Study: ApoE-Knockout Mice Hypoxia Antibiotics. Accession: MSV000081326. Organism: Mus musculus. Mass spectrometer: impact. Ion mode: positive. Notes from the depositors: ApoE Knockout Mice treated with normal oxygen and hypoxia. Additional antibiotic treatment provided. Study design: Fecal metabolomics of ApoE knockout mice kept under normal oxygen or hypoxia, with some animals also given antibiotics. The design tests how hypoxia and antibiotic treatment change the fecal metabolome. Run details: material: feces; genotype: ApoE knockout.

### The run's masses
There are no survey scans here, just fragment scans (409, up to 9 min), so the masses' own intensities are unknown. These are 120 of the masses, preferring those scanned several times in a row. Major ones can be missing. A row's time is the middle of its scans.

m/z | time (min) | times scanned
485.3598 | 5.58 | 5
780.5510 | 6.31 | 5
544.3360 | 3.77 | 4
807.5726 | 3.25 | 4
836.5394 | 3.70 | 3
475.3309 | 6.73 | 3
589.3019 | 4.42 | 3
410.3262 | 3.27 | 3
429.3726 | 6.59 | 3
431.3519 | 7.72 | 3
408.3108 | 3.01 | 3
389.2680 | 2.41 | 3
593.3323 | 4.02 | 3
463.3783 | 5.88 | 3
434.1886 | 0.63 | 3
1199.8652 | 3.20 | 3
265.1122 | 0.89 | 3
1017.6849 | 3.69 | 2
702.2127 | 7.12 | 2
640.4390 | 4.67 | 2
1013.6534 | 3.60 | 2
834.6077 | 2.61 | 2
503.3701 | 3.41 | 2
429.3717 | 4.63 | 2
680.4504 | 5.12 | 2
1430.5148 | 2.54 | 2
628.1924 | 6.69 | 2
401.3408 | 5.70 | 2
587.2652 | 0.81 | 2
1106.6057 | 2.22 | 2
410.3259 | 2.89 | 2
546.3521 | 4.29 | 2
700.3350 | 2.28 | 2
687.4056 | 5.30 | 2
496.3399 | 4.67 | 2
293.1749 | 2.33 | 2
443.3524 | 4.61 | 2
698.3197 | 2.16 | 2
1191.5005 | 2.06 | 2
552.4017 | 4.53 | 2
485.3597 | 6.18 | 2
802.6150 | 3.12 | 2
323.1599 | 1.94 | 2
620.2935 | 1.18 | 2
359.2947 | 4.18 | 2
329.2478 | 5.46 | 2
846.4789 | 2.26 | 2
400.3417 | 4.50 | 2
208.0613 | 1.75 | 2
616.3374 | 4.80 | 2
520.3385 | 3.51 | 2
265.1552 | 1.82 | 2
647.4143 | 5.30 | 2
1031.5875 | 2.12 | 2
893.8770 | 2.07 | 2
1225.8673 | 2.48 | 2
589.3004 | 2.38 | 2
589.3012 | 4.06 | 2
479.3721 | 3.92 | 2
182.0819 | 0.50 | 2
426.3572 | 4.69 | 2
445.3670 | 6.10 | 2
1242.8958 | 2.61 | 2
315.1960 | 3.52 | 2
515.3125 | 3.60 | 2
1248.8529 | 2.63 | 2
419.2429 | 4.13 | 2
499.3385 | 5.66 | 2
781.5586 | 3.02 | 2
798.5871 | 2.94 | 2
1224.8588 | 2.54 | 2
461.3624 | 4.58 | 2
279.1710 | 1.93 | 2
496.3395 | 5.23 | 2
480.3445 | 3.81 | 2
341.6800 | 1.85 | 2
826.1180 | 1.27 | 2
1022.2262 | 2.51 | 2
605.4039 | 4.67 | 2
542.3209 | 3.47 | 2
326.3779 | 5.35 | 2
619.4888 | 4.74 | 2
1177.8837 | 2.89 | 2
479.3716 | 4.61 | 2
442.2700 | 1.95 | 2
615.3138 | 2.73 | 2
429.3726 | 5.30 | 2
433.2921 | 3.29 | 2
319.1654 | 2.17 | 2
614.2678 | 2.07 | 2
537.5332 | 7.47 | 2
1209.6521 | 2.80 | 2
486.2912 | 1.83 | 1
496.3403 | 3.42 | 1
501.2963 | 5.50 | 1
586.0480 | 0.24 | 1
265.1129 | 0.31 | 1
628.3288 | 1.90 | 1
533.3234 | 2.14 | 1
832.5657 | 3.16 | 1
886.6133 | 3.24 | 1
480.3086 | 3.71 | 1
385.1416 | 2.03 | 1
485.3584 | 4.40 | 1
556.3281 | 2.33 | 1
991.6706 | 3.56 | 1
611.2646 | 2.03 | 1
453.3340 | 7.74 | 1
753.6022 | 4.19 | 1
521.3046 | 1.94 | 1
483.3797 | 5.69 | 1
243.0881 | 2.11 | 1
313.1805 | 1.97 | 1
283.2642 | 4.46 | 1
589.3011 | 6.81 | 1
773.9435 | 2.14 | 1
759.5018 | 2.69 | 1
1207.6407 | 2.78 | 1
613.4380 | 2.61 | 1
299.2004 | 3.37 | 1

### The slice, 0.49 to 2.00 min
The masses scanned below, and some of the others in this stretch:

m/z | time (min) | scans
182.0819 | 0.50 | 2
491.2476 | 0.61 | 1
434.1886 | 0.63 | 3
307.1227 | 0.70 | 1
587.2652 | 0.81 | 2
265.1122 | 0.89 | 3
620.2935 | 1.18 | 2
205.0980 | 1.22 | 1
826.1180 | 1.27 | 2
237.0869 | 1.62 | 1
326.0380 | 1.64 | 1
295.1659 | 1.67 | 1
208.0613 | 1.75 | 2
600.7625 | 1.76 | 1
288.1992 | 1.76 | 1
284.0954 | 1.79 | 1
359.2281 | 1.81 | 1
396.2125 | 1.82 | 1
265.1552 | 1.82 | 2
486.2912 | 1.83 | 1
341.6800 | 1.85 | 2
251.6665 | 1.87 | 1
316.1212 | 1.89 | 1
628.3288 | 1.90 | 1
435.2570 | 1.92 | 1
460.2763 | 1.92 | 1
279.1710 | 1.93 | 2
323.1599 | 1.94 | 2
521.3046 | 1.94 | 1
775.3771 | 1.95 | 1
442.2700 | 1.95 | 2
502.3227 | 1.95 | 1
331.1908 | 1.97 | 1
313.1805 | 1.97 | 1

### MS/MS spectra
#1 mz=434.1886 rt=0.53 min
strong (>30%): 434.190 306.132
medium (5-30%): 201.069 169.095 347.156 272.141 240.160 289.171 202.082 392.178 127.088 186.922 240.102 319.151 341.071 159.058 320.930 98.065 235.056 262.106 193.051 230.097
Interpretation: C17H32N5O4S2+; most likely C17H31N5O4S2 as [M+H]+. No structure assigned. This scan alone may not settle the call.
Peak formulas, by exact mass: 434.190: precursor; 392.178: C15H30N5O3S2+ (loss of C2H2O); 319.151: C14H27N2O2S2+ (loss of C3H5N3O2); 306.132: C12H24N3O2S2+ (loss of C5H8N2O2); 289.171: C12H25N4O2S+ (loss of C5H7NO2S); 240.160: C13H22NO3+ (loss of C4H10N4OS2); 240.102: C7H18N3O4S+ (loss of C10H14N2S); 202.082: C7H12N3O4+; 169.095: C6H11N5O+•; 127.088: C6H11N2O+

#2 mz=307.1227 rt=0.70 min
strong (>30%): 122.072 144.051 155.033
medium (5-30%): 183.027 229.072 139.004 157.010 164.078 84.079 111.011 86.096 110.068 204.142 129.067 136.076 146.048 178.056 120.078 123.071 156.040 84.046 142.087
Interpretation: C14H19N4O2S+; most likely C14H18N4O2S as [M+H]+. No structure assigned. This scan alone may not settle the call.
Candidates for C14H19N4O2S [M]+, with the chance of each: CC(=O)OCCc1sc[n+](Cc2cnc(C)nc2N)c1C: 0.07; CC(=O)Nc1ccc(C[n+]2csc(CCO)c2C)c(N)n1: 0.06; other: 0.87
Peak formulas, by exact mass: 229.072: C11H9N4O2+; 183.027: C12H7S+; 142.087: C7H12NO2+ (loss of C7H7N3S); 136.076: C8H10NO+ (loss of C6H9N3OS); 129.067: C5H9N2O2+ (loss of C9H10N2S); 122.072: C6H8N3+ (loss of C8H11NO2S); 120.078: C3H10N3O2+ (loss of C11H9NS); 86.096: C5H12N+; 84.046: C4H6NO+

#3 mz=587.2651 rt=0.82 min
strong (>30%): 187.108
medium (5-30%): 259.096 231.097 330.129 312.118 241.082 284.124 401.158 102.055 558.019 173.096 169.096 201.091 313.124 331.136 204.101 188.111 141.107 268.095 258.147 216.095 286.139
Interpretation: C24H39N6O11+; most likely C24H38N6O11 as [M+H]+. No structure assigned. Likely class: Polypeptides.
Candidates for C24H38N6O11 [M+H]+, with the chance of each: CC(NC(=O)C1CCCN1C(=O)C(C)NC(=O)C(C)NC(=O)C(CCC(=O)O)NC(=O)C(N)CCC(=O)O)C(=O)O (in silico): 0.20; other: 0.80
Peak formulas, by exact mass: 401.158: C17H25N2O9+ (loss of C7H14N4O2); 330.129: C13H20N3O7+; 284.124: C12H18N3O5+; 231.097: C9H15N2O5+; 201.091: C13H13O2+; 187.108: C8H15N2O3+; 173.096: C12H13O+; 102.055: C4H8NO2+

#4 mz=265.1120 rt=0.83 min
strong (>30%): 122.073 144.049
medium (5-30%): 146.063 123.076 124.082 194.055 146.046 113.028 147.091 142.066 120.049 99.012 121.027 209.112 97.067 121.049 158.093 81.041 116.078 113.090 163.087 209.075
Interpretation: The ion is C12H17N4OS+.
Peak formulas, by exact mass: 209.112: C11H17N2S+ (loss of CN2O); 209.075: C10H13N2OS+ (loss of C2H4N2); 163.087: C9H11N2O+ (loss of C3H6N2S); 147.091: C9H11N2+ (loss of C3H6N2OS); 146.063: C6H12NOS+ (loss of C6H5N3); 144.049: C6H10NOS+ (loss of C6H7N3); 142.066: C10H8N+ (loss of C2H9N3OS); 122.073: C6H8N3+ (loss of C6H9NOS); 120.049: C4H10NOS+ (loss of C8H7N3)

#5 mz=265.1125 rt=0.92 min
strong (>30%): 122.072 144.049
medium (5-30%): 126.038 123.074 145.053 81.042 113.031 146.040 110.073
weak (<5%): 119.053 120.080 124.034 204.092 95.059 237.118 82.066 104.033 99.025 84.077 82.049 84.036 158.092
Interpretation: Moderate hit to Thiamine, c1(C)c(CCO)sc[n+]1Cc1cnc(C)[nH]c1=N; C12H17N4OS as [M]+. The formula is firmer than the structure.
Peak formulas, by exact mass: 144.049: C6H10NOS+ (loss of C6H7N3); 126.038: C6H8NS+ (loss of C6H9N3O); 122.072: C6H8N3+ (loss of C6H9NOS)

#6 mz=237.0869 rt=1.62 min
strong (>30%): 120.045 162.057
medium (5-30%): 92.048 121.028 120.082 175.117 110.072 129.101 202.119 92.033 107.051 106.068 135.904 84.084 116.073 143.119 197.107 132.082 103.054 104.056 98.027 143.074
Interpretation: Tentatively 2-[(4-acetamidobenzoyl)amino]acetic acid, CC(=O)Nc1ccc(C(=O)NCC(=O)O)cc1 (C11H12N2O4, [M+H]+).
Candidates for C11H12N2O4 [M+H]+, with the chance of each: 2-[(4-acetamidobenzoyl)amino]acetic acid, CC(=O)Nc1ccc(C(=O)NCC(=O)O)cc1: 0.62; other: 0.38
Peak formulas, by exact mass: 162.057: C9H8NO2+ (loss of C2H5NO2); 132.082: C9H10N+ (loss of C2H3NO4); 121.028: C7H5O2+ (loss of C4H8N2O2); 120.082: C8H10N+ (loss of C3H3NO4); 120.045: C7H6NO+ (loss of C4H7NO3); 103.054: C8H7+ (loss of C3H6N2O4)

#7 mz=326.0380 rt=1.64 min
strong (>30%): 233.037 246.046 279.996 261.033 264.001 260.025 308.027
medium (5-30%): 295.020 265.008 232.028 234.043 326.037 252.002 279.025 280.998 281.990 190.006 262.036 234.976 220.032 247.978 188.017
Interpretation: Likely Urothion, CSc1c(C(O)CO)sc2nc3nc(N)[nH]c(=O)c3nc12 (C11H11N5O3S2, [M+H]+).
Candidates for C11H11N5O3S2 [M+H]+, with the chance of each: Urothion, CSc1c(C(O)CO)sc2nc3nc(N)[nH]c(=O)c3nc12: 0.77; other: 0.23
Peak formulas, by exact mass: 326.037: precursor; 308.027: C11H10N5O2S2+ (loss of H2O); 295.020: C10H9N5O2S2+•; 281.990: C9H6N4O3S2+•; 279.996: C9H6N5O2S2+ (loss of C2H6O); 279.025: C10H9N5OS2+•; 265.008: C9H7N5OS2+•; 264.001: C9H6N5OS2+ (piece *c1sc2nc3nc(N)[nH]c(=O)c3nc2c1SC); 261.033: C10H7N5O2S+•; 260.025: C10H6N5O2S+; 252.002: C8H6N5OS2+ (loss of C3H6O2); 246.046: C10H8N5OS+ (loss of CH4O2S); 232.028: C9H6N5OS+ (loss of C2H6O2S)

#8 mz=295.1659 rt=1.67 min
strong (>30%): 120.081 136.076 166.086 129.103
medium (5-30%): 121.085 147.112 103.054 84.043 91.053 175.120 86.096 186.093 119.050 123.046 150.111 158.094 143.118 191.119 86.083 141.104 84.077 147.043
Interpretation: C15H23N2O4+; most likely C15H22N2O4 as [M+H]+. No structure assigned.
Peak formulas, by exact mass: 191.119: C11H15N2O+ (loss of C4H8O3); 186.093: C12H12NO+; 166.086: C9H12NO2+ (loss of C6H11NO2); 147.112: C6H15N2O2+ (loss of C9H8O2); 147.043: C9H7O2+ (loss of C6H16N2O2); 143.118: C7H15N2O+ (loss of C8H8O3); 141.104: C7H13N2O+ (loss of C8H10O3); 136.076: C8H10NO+ (loss of C7H13NO3); 129.103: C6H13N2O+ (loss of C9H10O3); 120.081: C8H10N+ (loss of C7H13NO4); 119.050: C8H7O+ (loss of C7H16N2O3); 103.054: C8H7+ (loss of C7H16N2O4); 86.096: C5H12N+

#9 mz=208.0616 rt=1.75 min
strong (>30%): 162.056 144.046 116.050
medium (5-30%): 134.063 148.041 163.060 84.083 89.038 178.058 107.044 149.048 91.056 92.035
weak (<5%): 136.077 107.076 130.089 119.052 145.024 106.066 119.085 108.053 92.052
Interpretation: C10H10NO4+; most likely C10H9NO4 as [M+H]+. No structure assigned.
Candidates for C10H9NO4 [M+H]+, with the chance of each: 2-(7-hydroxy-2-oxo-1,3-dihydroindol-3-yl)acetic acid, O=C(O)CC1C(=O)Nc2c(O)cccc21: 0.14; 2-(6-hydroxy-2-oxo-1,3-dihydroindol-3-yl)acetic acid, O=C(O)CC1C(=O)Nc2cc(O)ccc21: 0.05; 2-(5-hydroxy-2-oxo-1,3-dihydroindol-3-yl)acetic acid, O=C(O)CC1C(=O)Nc2ccc(O)cc21 (in silico): 0.03; other: 0.78
Peak formulas, by exact mass: 162.056: C9H8NO2+ (loss of CH2O2); 148.041: C8H6NO2+ (loss of C2H4O2); 144.046: C9H6NO+ (loss of CH2O2 + H2O); 136.077: C8H10NO+ (loss of C2O3); 116.050: C8H6N+ (loss of C2H4O4); 106.066: C7H8N+ (loss of C3H2O4); 92.035: C2H6NO3+ (loss of C8H4O); 89.038: C7H5+ (loss of C3H5NO4)

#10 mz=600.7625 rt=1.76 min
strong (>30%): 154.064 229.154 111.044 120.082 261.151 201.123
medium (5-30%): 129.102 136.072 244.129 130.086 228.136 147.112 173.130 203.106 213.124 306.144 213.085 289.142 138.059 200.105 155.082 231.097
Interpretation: Small ions: 147.112 C6H15N2O2+, 120.082 C8H10N+.

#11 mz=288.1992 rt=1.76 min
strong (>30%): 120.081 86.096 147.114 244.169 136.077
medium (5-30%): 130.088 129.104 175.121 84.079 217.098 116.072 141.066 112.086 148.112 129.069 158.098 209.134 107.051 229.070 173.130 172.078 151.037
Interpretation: Small ions: 158.098 C11H12N+, 136.077 C8H10NO+, 130.088 C6H12NO2+, 116.072 C5H10NO2+, 86.096 C5H12N+.

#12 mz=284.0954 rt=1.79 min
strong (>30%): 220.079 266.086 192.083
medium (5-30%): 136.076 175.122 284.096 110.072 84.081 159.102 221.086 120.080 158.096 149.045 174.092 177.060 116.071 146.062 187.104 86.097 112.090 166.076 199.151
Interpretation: C13H18NO4S+; most likely C13H17NO4S as [M+H]+. No structure assigned. This scan alone may not settle the call.
Peak formulas, by exact mass: 284.096: precursor; 266.086: C13H16NO3S+ (loss of H2O); 220.079: C12H14NOS+ (loss of CH2O2 + H2O); 177.060: C10H11NS+•; 174.092: C11H12NO+ (loss of C2H6O3S); 159.102: C8H15O3+ (loss of C5H3NOS); 136.076: C8H10NO+ (loss of C5H8O3S); 120.080: C8H10N+ (loss of C5H8O4S); 116.071: C5H10NO2+ (loss of C8H8O2S); 86.097: C5H12N+ (loss of C8H6O4S); 84.081: C5H10N+

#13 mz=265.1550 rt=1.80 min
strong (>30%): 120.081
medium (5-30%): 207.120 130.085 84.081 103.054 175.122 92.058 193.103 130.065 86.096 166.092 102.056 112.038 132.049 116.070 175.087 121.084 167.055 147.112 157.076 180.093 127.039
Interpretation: C14H21N2O3+; most likely C14H20N2O3 as [M+H]+. No structure assigned.
Peak formulas, by exact mass: 175.087: C10H11N2O+ (loss of C4H10O2); 130.065: C9H8N+ (loss of C5H13NO3); 127.039: C6H7O3+ (loss of C8H14N2); 120.081: C8H10N+ (loss of C6H11NO3); 103.054: C8H7+ (loss of C6H14N2O3); 102.056: C4H8NO2+ (loss of C10H13NO); 86.096: C5H12N+ (loss of C9H9NO3); 84.081: C5H10N+ (loss of C9H11NO3)

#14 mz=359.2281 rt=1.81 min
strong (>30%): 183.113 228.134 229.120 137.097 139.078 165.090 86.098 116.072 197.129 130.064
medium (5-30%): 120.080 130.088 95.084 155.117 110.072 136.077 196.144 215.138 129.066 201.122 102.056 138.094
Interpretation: C16H31N4O5+; most likely C16H30N4O5 as [M+H]+. No structure assigned.
Peak formulas, by exact mass: 229.120: C10H17N2O4+ (loss of C6H14N2O); 228.134: C10H18N3O3+ (loss of C6H13NO2); 215.138: C10H19N2O3+ (loss of C6H12N2O2); 197.129: C10H17N2O2+ (loss of C6H14N2O3); 196.144: C10H18N3O+ (loss of C6H13NO4); 183.113: C9H15N2O2+ (loss of C7H16N2O3); 165.090: C8H11N3O+•; 155.117: C8H15N2O+; 137.097: C9H13O+; 130.064: C9H8N+; 129.066: C5H9N2O2+; 116.072: C5H10NO2+; 110.072: C5H8N3+; 102.056: C4H8NO2+; 86.098: C5H12N+

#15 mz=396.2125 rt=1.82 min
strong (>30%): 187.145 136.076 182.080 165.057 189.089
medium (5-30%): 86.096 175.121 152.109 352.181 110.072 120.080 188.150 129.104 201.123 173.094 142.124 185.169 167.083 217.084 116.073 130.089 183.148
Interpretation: Best ion formula, uncertain: C19H30N3O6+.
Candidates for C19H29N3O6 [M+H]+, with the chance of each: Thr-Ile-Tyr, CCC(C)C(NC(=O)C(N)C(C)O)C(=O)NC(Cc1ccc(O)cc1)C(=O)O: 0.07; Leu-Thr-Tyr, CC(C)CC(N)C(=O)NC(C(=O)NC(Cc1ccc(O)cc1)C(=O)O)C(C)O: 0.05; Thr-Leu-Tyr, CC(C)CC(NC(=O)C(N)C(C)O)C(=O)NC(Cc1ccc(O)cc1)C(=O)O: 0.03; other: 0.85
Peak formulas, by exact mass: 217.084: C11H11N3O2+•; 201.123: C9H17N2O3+ (loss of C10H13NO3); 189.089: C7H13N2O4+; 187.145: C9H19N2O2+; 173.094: C7H13N2O3+; 167.083: C8H11N2O2+; 165.057: C12H7N+•; 142.124: C8H16NO+; 136.076: C8H10NO+; 129.104: C6H13N2O+; 110.072: C5H8N3+; 86.096: C5H12N+

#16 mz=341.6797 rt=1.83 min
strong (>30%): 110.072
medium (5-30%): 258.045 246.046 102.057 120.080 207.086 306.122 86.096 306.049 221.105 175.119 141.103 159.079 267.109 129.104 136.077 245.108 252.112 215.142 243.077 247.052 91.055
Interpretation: Small ions: 129.104 C6H13N2O+, 91.055 C7H7+, 86.096 C5H12N+.

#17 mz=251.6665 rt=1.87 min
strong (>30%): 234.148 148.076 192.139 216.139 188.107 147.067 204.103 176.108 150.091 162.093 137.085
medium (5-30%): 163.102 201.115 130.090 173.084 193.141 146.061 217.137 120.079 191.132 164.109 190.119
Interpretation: Unassigned.

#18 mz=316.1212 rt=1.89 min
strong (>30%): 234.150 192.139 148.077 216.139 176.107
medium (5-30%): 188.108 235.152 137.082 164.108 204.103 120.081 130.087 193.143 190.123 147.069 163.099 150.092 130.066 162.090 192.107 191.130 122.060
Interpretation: Tentative formulas, best first: C14H22NO5S+, score 0.64. The first would be C14H21NO5S as [M+H]+. Assuming C14H22NO5S+: assigned ions: 234.150 C14H20NO2+, 216.139 C14H18NO+, 204.103 C12H14NO2+, 192.139 C12H18NO+, 192.107 C8H18NO2S+, 191.130 C9H19O4+, 190.123 C12H16NO+, 188.108 C12H14NO+, 176.107 C11H14NO+, 164.108 C10H14NO+, 150.092 C9H12NO+, 148.077 C9H10NO+, 137.082 C5H13O4+, 130.087 C6H12NO2+, 130.066 C9H8N+, 122.060 C7H8NO+, 120.081 C8H10N+.

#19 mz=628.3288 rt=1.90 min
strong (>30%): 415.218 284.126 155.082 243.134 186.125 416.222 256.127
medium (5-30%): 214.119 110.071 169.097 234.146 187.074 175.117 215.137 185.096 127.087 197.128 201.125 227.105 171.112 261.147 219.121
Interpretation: C27H46N7O10+; most likely C27H45N7O10 as [M+H]+. No structure assigned. This scan alone may not settle the call.
Peak formulas, by exact mass: 219.121: C6H15N6O3+; 214.119: C9H16N3O3+; 201.125: C9H17N2O3+; 197.128: C10H17N2O2+; 187.074: C8H7N6+; 186.125: C8H16N3O2+; 169.097: C8H13N2O2+; 155.082: C7H11N2O2+; 127.087: C6H11N2O+; 110.071: C5H8N3+

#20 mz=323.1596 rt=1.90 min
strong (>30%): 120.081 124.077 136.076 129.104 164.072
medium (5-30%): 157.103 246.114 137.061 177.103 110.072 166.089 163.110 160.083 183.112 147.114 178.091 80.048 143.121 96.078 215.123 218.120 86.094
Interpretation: Best ion formula, uncertain: C16H23N2O5+.
Candidates for C16H22N2O5 [M+H]+, with the chance of each: CC(C)(C)OC(=O)NC(Cc1ccccc1)C(=O)NCC(=O)O: 0.23; CC(C)(C)OC(=O)NCC(=O)NC(Cc1ccccc1)C(=O)O: 0.14; other: 0.63
Peak formulas, by exact mass: 246.114: C14H16NO3+ (loss of C2H7NO2); 183.112: C9H15N2O2+ (loss of C7H8O3); 177.103: C10H13N2O+ (loss of C6H10O4); 164.072: C9H10NO2+ (loss of C7H13NO3); 147.114: C6H15N2O2+ (loss of C10H8O3); 137.061: C8H9O2+ (loss of C8H14N2O3); 136.076: C8H10NO+ (loss of C8H13NO4); 129.104: C6H13N2O+ (loss of C10H10O4); 124.077: C7H10NO+ (loss of C9H13NO4); 120.081: C8H10N+

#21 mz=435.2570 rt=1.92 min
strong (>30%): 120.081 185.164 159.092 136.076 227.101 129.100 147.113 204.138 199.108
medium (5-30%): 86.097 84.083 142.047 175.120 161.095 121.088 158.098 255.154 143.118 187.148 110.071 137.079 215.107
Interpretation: Best ion formula, uncertain: C22H35N4O5+. The call may need more than this one scan.
Peak formulas, by exact mass: 215.107: C14H15O2+; 199.108: C9H15N2O3+; 187.148: C14H19+; 185.164: C10H21N2O+; 175.120: C6H15N4O2+; 161.095: C9H11N3+•; 159.092: C10H11N2+; 158.098: C11H12N+; 147.113: C6H15N2O2+; 143.118: C7H15N2O+; 136.076: C8H10NO+; 121.088: C8H11N+•; 120.081: C8H10N+; 110.071: C5H8N3+; 86.097: C5H12N+

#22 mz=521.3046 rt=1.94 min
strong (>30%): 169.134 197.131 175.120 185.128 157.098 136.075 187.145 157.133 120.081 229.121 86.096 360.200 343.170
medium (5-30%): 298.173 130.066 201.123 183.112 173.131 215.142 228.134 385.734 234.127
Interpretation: Small ions: 130.066 C9H8N+, 120.081 C8H10N+, 86.096 C5H12N+.

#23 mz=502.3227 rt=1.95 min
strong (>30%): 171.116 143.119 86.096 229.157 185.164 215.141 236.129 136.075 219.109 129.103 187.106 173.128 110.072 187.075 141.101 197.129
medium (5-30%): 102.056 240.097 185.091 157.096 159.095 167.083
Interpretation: Best ion formula, uncertain: C23H44N5O7+. This scan alone may not settle the call.
Peak formulas, by exact mass: 236.129: C13H18NO3+; 229.157: C11H21N2O3+; 219.109: C7H15N4O4+; 215.141: C10H19N2O3+; 197.129: C10H17N2O2+; 173.128: C8H17N2O2+; 167.083: C8H11N2O2+; 143.119: C7H15N2O+; 129.103: C6H13N2O+; 110.072: C5H8N3+; 102.056: C4H8NO2+; 86.096: C5H12N+

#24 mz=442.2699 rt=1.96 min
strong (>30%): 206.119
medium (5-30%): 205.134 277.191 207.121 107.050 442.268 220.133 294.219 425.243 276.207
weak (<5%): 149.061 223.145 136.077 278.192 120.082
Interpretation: C25H36N3O4+; most likely C25H35N3O4 as [M+H]+. No structure assigned.
Candidates for C25H35N3O4 [M+H]+, with the chance of each: NCCCCN(CCCNC(=O)CCc1ccc(O)cc1)C(=O)CCc1ccc(O)cc1 (in silico): 0.11; O=C(CCc1ccc(O)cc1)NCCCCNCCCNC(=O)CCc1ccc(O)cc1 (in silico): 0.05; other: 0.84
Peak formulas, by exact mass: 442.268: precursor; 425.243: C25H33N2O4+ (loss of NH3); 294.219: C16H28N3O2+ (loss of C9H8O2); 277.191: C16H25N2O2+ (loss of C9H11NO2); 276.207: C16H26N3O+ (loss of C9H10O3); 220.133: C13H18NO2+; 206.119: C12H16NO2+; 205.134: C12H17N2O+; 149.061: C9H9O2+; 107.050: C7H7O+

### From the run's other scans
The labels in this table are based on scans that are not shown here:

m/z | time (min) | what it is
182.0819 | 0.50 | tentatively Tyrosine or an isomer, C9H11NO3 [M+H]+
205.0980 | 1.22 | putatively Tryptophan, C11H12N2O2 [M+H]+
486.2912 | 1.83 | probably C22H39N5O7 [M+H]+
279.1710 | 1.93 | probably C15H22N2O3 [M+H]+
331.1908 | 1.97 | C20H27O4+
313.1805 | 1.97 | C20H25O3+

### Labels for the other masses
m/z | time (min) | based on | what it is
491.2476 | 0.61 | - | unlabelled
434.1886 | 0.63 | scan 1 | probably C17H31N5O4S2 [M+H]+
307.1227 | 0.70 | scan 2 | probably C14H18N4O2S [M+H]+
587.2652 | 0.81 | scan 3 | probably C24H38N6O11 [M+H]+
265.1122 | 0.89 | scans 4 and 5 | tentatively Thiamine or an isomer, C12H17N4OS [M]+
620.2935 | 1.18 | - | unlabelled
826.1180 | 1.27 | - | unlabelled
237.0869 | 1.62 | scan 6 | tentatively 2-[(4-acetamidobenzoyl)amino]acetic acid, C11H12N2O4 [M+H]+
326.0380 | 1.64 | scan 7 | likely Urothion, C11H11N5O3S2 [M+H]+
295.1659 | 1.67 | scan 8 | probably C15H22N2O4 [M+H]+
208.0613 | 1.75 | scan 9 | probably C10H9NO4 [M+H]+
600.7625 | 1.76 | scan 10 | unlabelled
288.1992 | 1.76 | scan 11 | unlabelled
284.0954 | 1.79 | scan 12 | probably C13H17NO4S [M+H]+
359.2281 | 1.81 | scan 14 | probably C16H30N4O5 [M+H]+
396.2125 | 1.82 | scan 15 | tentatively C19H30N3O6+
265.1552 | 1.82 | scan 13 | probably C14H20N2O3 [M+H]+
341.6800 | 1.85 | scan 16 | unlabelled
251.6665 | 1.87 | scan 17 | unlabelled
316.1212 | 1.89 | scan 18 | unlabelled
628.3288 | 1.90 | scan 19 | probably C27H45N7O10 [M+H]+
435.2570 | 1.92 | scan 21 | tentatively C22H35N4O5+
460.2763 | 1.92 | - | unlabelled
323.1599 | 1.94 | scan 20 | tentatively C16H23N2O5+
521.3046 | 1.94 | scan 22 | unlabelled
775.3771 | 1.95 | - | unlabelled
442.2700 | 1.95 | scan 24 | probably C25H35N3O4 [M+H]+
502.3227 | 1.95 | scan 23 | tentatively C23H44N5O7+